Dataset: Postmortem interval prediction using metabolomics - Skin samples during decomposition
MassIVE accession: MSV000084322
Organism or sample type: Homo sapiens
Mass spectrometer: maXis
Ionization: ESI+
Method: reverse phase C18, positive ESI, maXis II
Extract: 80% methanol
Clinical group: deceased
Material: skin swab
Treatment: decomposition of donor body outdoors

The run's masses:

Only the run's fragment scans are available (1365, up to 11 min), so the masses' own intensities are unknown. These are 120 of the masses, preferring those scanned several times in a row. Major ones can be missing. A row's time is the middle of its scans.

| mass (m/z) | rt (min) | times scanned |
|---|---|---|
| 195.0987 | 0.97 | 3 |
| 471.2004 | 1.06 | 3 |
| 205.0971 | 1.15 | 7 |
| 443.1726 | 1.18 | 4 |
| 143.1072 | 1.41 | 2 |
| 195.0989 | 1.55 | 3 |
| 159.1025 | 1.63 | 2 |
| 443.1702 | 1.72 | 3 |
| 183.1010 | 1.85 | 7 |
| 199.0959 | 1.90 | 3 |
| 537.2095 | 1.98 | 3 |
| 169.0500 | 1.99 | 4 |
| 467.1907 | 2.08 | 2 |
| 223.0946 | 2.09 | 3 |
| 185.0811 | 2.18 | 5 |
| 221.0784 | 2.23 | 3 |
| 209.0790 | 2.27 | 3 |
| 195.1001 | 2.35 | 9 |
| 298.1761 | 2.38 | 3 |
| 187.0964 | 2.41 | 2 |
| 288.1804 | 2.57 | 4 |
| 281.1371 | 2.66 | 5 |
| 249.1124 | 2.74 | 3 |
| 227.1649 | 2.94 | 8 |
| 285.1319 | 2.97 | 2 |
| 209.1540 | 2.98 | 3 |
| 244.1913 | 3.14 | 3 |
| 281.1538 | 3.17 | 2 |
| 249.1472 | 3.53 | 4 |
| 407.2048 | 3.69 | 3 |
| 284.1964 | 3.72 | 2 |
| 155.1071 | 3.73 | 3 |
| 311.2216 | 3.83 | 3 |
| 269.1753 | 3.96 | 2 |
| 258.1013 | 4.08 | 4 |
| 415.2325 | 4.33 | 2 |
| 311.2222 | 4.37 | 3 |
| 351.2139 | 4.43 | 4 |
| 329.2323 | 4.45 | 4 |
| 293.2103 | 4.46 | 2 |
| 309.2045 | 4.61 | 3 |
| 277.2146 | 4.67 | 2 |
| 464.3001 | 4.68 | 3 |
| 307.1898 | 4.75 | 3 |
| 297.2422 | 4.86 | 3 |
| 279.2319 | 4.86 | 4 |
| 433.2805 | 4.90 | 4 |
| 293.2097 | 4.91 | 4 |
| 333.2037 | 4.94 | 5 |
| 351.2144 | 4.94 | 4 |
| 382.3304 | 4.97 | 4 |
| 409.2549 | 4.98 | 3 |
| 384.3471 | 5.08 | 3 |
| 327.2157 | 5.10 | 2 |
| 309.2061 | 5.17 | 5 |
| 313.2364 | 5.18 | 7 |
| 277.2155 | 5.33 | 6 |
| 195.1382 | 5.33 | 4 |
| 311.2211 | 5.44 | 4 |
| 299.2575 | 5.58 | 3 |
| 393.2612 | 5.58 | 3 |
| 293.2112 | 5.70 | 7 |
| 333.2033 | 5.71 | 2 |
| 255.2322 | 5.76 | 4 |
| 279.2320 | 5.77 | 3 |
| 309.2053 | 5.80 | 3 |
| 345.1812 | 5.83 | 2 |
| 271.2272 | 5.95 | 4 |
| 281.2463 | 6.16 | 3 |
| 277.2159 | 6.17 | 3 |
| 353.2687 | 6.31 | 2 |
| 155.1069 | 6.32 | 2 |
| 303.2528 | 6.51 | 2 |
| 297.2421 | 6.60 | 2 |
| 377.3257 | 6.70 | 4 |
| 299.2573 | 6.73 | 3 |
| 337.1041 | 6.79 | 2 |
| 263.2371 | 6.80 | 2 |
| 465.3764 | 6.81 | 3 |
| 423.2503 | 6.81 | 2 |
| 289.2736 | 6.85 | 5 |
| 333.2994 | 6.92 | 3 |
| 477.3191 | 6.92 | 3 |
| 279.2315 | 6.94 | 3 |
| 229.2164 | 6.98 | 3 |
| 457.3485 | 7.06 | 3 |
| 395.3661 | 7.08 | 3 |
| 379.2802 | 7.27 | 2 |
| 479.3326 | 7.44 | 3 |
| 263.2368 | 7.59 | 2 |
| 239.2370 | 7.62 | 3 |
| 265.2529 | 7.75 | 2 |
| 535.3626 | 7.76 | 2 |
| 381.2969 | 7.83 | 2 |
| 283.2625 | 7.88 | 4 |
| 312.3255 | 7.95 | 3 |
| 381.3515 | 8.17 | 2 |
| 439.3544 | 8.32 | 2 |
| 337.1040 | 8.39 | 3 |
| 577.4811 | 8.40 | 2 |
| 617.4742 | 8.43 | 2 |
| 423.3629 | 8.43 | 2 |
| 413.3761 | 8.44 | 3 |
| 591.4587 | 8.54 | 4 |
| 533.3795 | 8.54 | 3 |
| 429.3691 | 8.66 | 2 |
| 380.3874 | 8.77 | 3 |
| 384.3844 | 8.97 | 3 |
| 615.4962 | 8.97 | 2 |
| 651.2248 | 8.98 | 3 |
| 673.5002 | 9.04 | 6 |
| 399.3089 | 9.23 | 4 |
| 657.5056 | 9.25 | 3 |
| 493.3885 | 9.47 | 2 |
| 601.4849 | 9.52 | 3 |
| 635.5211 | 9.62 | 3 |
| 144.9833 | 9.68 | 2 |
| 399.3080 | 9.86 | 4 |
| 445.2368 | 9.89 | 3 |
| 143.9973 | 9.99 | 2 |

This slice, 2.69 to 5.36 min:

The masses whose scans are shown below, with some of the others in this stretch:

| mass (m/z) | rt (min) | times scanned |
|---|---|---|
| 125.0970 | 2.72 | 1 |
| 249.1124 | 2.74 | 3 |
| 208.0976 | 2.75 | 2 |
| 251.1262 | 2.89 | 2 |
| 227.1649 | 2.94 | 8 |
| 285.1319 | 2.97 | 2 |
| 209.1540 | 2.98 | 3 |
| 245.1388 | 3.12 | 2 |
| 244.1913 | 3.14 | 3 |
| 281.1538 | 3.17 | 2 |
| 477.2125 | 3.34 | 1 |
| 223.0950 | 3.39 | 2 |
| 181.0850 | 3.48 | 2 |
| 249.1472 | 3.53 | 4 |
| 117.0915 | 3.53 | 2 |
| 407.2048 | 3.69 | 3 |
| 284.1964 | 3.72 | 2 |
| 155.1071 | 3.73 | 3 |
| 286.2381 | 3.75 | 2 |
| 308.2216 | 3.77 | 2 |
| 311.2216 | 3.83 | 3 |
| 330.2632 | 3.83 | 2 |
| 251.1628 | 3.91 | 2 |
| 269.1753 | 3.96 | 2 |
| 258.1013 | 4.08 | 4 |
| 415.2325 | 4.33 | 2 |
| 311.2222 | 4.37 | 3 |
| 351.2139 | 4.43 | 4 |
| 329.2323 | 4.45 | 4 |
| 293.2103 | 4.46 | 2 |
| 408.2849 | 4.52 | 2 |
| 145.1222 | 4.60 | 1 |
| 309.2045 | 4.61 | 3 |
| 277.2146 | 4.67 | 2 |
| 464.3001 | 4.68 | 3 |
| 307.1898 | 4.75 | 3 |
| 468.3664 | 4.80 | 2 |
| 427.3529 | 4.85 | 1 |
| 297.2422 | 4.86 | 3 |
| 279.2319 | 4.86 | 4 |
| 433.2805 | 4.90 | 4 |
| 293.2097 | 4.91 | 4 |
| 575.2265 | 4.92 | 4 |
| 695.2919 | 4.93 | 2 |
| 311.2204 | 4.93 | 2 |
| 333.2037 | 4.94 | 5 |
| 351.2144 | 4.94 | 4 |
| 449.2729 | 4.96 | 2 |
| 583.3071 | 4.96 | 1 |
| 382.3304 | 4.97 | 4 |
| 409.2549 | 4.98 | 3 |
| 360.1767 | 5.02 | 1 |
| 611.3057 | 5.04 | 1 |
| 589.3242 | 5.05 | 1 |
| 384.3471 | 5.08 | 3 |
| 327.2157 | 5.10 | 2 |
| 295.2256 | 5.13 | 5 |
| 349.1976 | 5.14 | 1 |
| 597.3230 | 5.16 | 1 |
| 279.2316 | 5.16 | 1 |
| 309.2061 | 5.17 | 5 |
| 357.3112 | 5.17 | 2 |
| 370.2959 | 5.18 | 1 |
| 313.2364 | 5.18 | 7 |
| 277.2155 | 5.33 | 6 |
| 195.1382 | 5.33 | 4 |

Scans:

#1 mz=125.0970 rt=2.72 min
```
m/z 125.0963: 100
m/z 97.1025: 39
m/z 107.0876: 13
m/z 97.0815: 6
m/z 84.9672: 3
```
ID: Losses from the precursor: H2O to 107.0876, CO to 97.1025. Ion C8H13O+, likely [M+H]+ of C8H12O; structure open. A better scan would help confirm this. Estimated probability 0.78.
Structure candidates for C8H12O [M+H]+, most likely first: 4,4,5-trimethylcyclopent-2-en-1-one, CC1C(=O)C=CC1(C)C 0.12; 3,4,4-Trimethyl-2-cyclopenten-1-one, CC1=CC(=O)CC1(C)C 0.07; 3,4,5-trimethyl-2-cyclopenten-1-one, CC1=CC(=O)C(C)C1C 0.04; 2,3,4-trimethylcyclopent-2-en-1-one, CC1=C(C)C(C)CC1=O 0.03; none of these 0.74

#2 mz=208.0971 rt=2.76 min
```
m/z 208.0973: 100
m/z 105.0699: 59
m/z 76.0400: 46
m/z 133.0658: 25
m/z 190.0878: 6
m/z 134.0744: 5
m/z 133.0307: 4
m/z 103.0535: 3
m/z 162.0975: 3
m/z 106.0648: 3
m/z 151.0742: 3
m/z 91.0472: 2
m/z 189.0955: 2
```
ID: Peaks explained: 190.0878 C11H12NO2+, 133.0658 C9H9O+, 105.0699 C8H9+, 76.0400 C2H6NO2+. Composition C11H14NO3+; not identified further. Estimated probability 1.00. Likely class: Carboxylic acids and derivatives.

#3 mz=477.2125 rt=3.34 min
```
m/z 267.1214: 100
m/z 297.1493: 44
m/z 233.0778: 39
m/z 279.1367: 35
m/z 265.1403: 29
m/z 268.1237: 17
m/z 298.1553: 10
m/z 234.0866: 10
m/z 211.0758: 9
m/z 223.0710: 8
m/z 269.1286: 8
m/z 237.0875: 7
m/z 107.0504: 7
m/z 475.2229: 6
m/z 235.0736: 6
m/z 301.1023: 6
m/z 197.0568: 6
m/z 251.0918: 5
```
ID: Peaks explained: 297.1493 C19H21O3+, 279.1367 C19H19O2+, 267.1214 C14H19O5+, 235.0736 C16H11O2+, 211.0758 C14H11O2+, 107.0504 C7H7O+. Ion C25H33O9+, likely [M+H]+ of C25H32O9; structure open. Estimated probability 0.93.

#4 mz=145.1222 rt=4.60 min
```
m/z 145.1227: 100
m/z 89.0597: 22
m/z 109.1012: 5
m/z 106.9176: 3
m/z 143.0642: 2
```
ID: Ion C8H17O2+, likely [M+H]+ of C8H16O2; structure open. Estimated probability 0.90.
Structure candidates for C8H16O2 [M+H]+, most likely first: octanoate, CCCCCCCC(=O)O 0.25; Isobutyl butyrate, CCCC(=O)OCC(C)C 0.14; Butyl butyrate, CCCCOC(=O)CCC 0.08; Isobutyl isobutyrate, CC(C)COC(=O)C(C)C 0.07; none of these 0.46

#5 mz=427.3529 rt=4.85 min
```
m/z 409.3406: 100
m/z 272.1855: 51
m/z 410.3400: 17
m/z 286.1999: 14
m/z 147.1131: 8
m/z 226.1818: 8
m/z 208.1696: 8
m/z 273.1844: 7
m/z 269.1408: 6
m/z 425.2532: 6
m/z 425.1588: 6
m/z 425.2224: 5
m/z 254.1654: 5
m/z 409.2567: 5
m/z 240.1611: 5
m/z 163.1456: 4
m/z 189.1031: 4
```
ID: Assigned ions: 409.3406 C24H45N2O3+, 286.1999 C15H28NO4+, 272.1855 C14H26NO4+, 226.1818 C13H24NO2+, 208.1696 C13H22NO+, 147.1131 C6H15N2O2+. Formula only (level 4): C24H46N2O4, [M+H]+.

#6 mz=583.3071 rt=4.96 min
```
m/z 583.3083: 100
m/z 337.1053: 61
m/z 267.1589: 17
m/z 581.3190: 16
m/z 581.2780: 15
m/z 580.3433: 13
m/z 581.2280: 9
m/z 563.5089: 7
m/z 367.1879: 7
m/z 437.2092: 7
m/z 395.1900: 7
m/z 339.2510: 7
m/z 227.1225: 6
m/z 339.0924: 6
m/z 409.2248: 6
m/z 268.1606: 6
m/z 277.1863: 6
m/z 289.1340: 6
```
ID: Composition C28H48NaO11+; not identified further. This ion alone may not settle the call.

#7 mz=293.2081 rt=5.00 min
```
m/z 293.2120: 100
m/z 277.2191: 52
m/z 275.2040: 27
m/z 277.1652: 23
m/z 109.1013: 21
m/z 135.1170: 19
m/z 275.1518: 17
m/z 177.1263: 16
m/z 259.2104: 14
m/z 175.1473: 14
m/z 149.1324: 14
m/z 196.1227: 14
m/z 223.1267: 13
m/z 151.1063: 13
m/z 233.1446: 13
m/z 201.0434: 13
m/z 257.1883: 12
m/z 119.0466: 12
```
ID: Losses from the precursor: 2 H2O to 257.1883. Ion formula probably C18H29O3+. A better scan would help confirm this.

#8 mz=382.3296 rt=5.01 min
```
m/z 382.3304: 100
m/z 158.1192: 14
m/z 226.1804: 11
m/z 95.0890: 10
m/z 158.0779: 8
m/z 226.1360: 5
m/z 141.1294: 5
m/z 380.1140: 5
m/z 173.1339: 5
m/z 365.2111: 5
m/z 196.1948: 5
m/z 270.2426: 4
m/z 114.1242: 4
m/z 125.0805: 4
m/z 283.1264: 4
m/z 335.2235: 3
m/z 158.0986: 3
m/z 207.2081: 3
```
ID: Assigned product ions: 226.1804 C13H24NO2+, 173.1339 C13H17+, 158.1192 C8H16NO2+. Ion formula probably C23H44NO3+.

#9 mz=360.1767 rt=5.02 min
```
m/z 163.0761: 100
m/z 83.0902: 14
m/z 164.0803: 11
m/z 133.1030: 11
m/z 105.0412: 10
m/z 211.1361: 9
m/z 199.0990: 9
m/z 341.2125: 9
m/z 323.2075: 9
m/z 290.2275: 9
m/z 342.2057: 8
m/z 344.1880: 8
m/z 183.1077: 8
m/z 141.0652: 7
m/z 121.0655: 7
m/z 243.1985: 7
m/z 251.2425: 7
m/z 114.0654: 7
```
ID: Ion formula probably C20H26NO5+. A better scan would help confirm this. Estimated probability 0.88.

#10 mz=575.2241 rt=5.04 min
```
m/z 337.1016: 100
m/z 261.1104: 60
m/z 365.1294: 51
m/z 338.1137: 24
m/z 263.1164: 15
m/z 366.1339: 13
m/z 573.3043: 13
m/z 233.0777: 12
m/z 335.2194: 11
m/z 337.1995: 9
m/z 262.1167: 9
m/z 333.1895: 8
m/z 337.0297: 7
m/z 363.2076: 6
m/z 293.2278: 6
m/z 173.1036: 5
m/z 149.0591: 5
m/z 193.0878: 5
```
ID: Fragment formulas: 337.1016 C18H18NaO5+, 337.0297 C16H10NaO7+, 233.0777 C11H14NaO4+. Ion C31H36NaO9+, likely [M+Na]+ of C31H36O9; structure open. Estimated probability 0.75.

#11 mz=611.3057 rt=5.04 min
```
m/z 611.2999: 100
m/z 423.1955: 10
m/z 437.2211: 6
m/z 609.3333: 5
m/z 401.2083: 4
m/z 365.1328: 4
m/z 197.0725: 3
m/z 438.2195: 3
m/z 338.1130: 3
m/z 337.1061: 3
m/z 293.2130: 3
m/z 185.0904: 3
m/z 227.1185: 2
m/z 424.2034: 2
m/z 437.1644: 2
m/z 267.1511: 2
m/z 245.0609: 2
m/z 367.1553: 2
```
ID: Composition C29H48NaO12+; not identified further. This ion alone may not settle the call.

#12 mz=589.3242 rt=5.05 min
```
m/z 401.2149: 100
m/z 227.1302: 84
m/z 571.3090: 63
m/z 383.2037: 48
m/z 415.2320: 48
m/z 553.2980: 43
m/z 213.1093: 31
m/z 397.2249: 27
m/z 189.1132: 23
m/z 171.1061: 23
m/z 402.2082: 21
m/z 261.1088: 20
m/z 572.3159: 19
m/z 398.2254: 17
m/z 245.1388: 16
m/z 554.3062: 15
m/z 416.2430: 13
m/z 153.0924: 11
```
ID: Fragment formulas: 401.2149 C20H33O8+, 227.1302 C12H19O4+. Ion formula probably C29H49O12+.

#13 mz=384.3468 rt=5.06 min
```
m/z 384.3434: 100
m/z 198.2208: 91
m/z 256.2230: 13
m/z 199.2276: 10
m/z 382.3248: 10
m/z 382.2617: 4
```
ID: Ion formula probably C23H46NO3+. Estimated probability 0.81.

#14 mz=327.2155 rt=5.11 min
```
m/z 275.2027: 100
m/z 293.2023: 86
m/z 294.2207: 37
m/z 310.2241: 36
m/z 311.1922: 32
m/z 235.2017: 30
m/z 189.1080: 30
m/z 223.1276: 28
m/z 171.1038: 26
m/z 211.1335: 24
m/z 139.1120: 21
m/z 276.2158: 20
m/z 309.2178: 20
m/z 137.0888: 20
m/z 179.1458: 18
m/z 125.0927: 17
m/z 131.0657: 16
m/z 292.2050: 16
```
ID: Ion formula probably C18H31O5+. A better scan would help confirm this. Some main peaks are unassigned, so the spectrum may be mixed.

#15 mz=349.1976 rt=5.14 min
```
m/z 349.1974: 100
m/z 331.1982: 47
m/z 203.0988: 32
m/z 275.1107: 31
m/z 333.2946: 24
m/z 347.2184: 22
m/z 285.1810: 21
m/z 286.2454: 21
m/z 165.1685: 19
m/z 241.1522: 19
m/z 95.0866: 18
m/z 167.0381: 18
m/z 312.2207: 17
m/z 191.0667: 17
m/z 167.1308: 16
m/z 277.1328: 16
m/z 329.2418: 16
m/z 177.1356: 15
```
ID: Losses from the precursor: CH2O2 + H2O to 285.1810. Ion formula probably C20H29O5+. A better scan would help confirm this. Some main peaks are unassigned, so the spectrum may be mixed.

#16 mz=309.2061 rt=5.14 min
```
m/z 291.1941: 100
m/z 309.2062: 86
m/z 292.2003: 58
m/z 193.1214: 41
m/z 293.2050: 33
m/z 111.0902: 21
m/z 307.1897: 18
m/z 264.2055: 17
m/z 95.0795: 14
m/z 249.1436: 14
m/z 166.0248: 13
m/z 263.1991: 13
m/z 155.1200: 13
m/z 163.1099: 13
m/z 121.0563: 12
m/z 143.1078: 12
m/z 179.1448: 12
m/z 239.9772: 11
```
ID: Peaks explained: 291.1941 C18H27O3+, 263.1991 C17H27O2+, 193.1214 C12H17O2+, 143.1078 C8H15O2+. Ion formula probably C18H29O4+.

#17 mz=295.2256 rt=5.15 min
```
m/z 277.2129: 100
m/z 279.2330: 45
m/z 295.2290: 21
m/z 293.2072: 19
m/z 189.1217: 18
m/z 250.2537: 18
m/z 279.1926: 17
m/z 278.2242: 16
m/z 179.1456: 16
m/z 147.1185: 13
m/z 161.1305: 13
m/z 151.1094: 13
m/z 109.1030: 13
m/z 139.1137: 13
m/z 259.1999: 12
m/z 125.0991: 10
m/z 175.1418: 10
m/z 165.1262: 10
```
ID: Fragment formulas: 279.1926 C17H27O3+, 165.1262 C11H17O+, 147.1185 C11H15+, 109.1030 C8H13+. Composition C18H31O3+; not identified further.

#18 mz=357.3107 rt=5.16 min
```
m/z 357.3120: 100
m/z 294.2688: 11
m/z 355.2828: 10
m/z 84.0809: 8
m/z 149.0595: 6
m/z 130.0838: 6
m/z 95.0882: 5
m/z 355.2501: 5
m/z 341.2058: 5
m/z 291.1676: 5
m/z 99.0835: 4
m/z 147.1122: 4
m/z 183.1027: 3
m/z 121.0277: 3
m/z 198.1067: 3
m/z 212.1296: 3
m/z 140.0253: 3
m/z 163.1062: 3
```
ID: By mass alone: 163.1062 C6H15N2O3+, 84.0809 C5H10N+. Possible markers: 84.0809 (lysine or pipecolate immonium). No confident formula. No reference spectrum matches.

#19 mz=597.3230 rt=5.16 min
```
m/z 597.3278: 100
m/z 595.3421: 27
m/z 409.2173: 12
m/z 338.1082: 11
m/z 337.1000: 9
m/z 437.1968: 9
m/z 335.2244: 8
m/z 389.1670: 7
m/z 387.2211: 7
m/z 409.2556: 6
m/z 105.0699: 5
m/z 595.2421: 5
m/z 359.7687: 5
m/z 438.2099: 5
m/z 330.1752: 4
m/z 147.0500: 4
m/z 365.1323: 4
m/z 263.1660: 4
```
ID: Ion formula probably C29H50NaO11+. This ion alone may not settle the call.

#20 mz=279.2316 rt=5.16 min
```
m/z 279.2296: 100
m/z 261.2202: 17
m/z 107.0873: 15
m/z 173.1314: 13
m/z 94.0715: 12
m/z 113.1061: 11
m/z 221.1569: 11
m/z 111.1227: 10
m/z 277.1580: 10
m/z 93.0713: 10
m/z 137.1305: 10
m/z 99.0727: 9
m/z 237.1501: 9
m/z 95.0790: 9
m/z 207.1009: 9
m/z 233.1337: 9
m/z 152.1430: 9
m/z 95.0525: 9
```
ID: Losses from the precursor: H2O to 261.2202. Fragments: 261.2202 C18H29O+, 107.0873 C8H11+, 93.0713 C7H9+. Ion formula probably C18H31O2+.

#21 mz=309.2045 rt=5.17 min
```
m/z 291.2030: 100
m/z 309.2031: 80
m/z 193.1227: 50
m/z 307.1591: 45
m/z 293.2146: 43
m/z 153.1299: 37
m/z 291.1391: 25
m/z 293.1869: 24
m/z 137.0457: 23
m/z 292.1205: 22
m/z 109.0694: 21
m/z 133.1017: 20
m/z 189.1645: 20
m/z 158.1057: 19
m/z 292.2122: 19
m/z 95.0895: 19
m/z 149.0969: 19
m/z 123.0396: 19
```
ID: Ion formula probably C18H29O4+. A better scan would help confirm this. Some main peaks are unassigned, so the spectrum may be mixed.

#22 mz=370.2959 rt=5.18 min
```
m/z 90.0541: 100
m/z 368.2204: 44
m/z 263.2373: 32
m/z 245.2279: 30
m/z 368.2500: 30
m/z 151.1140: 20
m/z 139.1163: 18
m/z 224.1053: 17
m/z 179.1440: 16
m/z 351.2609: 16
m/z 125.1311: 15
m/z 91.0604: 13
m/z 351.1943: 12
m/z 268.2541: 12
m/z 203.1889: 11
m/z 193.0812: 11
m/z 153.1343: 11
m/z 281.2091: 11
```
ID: Ion formula probably C21H40NO4+. Estimated probability 0.56.

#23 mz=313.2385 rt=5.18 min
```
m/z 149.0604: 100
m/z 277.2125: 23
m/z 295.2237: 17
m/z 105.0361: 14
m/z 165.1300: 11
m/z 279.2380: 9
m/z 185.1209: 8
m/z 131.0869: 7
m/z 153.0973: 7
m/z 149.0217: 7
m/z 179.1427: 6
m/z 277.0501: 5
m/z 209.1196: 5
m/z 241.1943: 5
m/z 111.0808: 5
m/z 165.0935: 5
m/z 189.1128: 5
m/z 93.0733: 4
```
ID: Ion C18H33O4+, likely [M+H]+ of C18H32O4; structure open. A better scan would help confirm this. Estimated probability 0.92.

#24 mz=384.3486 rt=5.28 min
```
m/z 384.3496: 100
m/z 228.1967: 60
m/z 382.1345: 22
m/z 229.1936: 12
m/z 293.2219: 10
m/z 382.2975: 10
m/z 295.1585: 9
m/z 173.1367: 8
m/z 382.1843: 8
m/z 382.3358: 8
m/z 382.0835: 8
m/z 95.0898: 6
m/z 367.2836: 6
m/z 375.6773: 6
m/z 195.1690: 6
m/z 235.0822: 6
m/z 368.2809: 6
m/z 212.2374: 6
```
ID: Ion formula probably C23H46NO3+. A better scan would help confirm this.

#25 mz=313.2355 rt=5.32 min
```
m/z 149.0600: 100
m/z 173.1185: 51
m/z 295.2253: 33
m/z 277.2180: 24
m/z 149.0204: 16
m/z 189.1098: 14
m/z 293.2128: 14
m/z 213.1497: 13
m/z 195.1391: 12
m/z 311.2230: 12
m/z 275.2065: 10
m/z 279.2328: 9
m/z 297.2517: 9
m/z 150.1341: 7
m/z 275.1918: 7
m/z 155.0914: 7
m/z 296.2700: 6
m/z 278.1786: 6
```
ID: Losses from the precursor: H2O to 295.2253. Assigned product ions: 295.2253 C18H31O3+, 277.2180 C18H29O2+, 213.1497 C12H21O3+, 195.1391 C12H19O2+, 173.1185 C9H17O3+, 149.0600 C9H9O2+. Ion formula probably C18H33O4+. Estimated probability 0.82.

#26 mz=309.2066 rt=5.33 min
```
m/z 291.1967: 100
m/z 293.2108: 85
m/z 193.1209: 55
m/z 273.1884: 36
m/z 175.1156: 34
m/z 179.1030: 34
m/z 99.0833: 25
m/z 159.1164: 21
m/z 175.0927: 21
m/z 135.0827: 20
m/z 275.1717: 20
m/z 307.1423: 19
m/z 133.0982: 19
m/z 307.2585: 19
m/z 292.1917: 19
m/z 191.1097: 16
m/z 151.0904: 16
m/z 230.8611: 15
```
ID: Losses from the precursor: H2O to 291.1967, 2 H2O to 273.1884. Fragment formulas: 291.1967 C18H27O3+, 193.1209 C12H17O2+, 159.1164 C12H15+. Ion formula probably C18H29O4+.

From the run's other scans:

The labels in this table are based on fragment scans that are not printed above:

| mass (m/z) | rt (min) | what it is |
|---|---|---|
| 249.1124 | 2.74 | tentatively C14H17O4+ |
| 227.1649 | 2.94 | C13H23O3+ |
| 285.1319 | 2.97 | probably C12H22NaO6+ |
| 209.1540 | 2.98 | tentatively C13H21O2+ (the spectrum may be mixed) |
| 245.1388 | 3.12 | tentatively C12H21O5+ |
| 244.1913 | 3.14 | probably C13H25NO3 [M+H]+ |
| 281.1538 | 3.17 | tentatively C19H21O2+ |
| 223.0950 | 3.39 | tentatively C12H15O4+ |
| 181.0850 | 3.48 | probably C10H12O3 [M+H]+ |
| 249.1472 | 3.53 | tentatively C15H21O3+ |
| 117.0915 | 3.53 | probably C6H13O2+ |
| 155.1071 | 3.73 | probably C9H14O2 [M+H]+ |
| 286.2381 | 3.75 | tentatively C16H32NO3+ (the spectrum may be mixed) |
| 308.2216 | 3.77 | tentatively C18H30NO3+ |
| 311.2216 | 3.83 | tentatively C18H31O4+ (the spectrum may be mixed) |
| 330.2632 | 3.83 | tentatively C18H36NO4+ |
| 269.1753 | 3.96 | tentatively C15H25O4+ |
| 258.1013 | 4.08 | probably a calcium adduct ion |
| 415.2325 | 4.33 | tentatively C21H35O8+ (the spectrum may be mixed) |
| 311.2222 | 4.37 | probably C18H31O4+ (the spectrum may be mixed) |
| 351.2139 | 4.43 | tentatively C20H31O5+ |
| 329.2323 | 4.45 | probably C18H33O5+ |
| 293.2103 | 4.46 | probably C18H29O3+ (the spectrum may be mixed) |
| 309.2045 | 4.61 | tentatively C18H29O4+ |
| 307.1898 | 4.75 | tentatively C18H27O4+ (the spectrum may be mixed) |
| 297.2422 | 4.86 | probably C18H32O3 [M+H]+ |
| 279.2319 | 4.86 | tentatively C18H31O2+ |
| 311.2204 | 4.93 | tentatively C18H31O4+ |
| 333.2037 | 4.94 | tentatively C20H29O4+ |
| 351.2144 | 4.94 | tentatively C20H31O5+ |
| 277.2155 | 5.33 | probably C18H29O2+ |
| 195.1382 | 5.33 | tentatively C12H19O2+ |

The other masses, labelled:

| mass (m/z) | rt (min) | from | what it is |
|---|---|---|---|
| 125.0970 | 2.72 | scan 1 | probably C8H12O [M+H]+ |
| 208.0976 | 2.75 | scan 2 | C11H14NO3+ |
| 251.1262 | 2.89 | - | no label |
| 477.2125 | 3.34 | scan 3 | probably C25H32O9 [M+H]+ |
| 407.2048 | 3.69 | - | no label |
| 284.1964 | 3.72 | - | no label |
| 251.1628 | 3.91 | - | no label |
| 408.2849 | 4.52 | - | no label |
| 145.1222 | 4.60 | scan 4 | probably C8H16O2 [M+H]+ |
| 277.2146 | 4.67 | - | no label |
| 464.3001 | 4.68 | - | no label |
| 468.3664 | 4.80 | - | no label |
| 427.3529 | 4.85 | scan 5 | probably C24H46N2O4 [M+H]+ |
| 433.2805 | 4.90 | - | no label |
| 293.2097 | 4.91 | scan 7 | tentatively C18H29O3+ |
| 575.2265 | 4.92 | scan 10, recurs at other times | probably C31H36O9 [M+Na]+ (perhaps background, or a peak's tail) |
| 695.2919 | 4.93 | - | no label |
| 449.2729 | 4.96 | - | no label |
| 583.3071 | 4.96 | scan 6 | probably C28H48NaO11+ |
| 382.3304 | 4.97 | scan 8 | tentatively C23H44NO3+ |
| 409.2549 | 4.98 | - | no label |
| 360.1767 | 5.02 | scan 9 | tentatively C20H26NO5+ |
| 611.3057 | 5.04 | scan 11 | probably C29H48NaO12+ |
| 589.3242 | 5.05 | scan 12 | tentatively C29H49O12+ |
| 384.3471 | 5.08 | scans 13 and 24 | tentatively C23H46NO3+ |
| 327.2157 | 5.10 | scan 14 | tentatively C18H31O5+ (the spectrum may be mixed) |
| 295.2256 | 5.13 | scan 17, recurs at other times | probably C18H31O3+ (perhaps background, or a peak's tail) |
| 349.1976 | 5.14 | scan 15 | tentatively C20H29O5+ (the spectrum may be mixed) |
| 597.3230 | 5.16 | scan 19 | tentatively C29H50NaO11+ |
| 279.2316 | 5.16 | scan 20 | tentatively C18H31O2+ |
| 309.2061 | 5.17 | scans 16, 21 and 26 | tentatively C18H29O4+ |
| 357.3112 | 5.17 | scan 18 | no label |
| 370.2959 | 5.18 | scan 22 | tentatively C21H40NO4+ |
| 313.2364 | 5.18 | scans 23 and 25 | probably C18H32O4 [M+H]+ |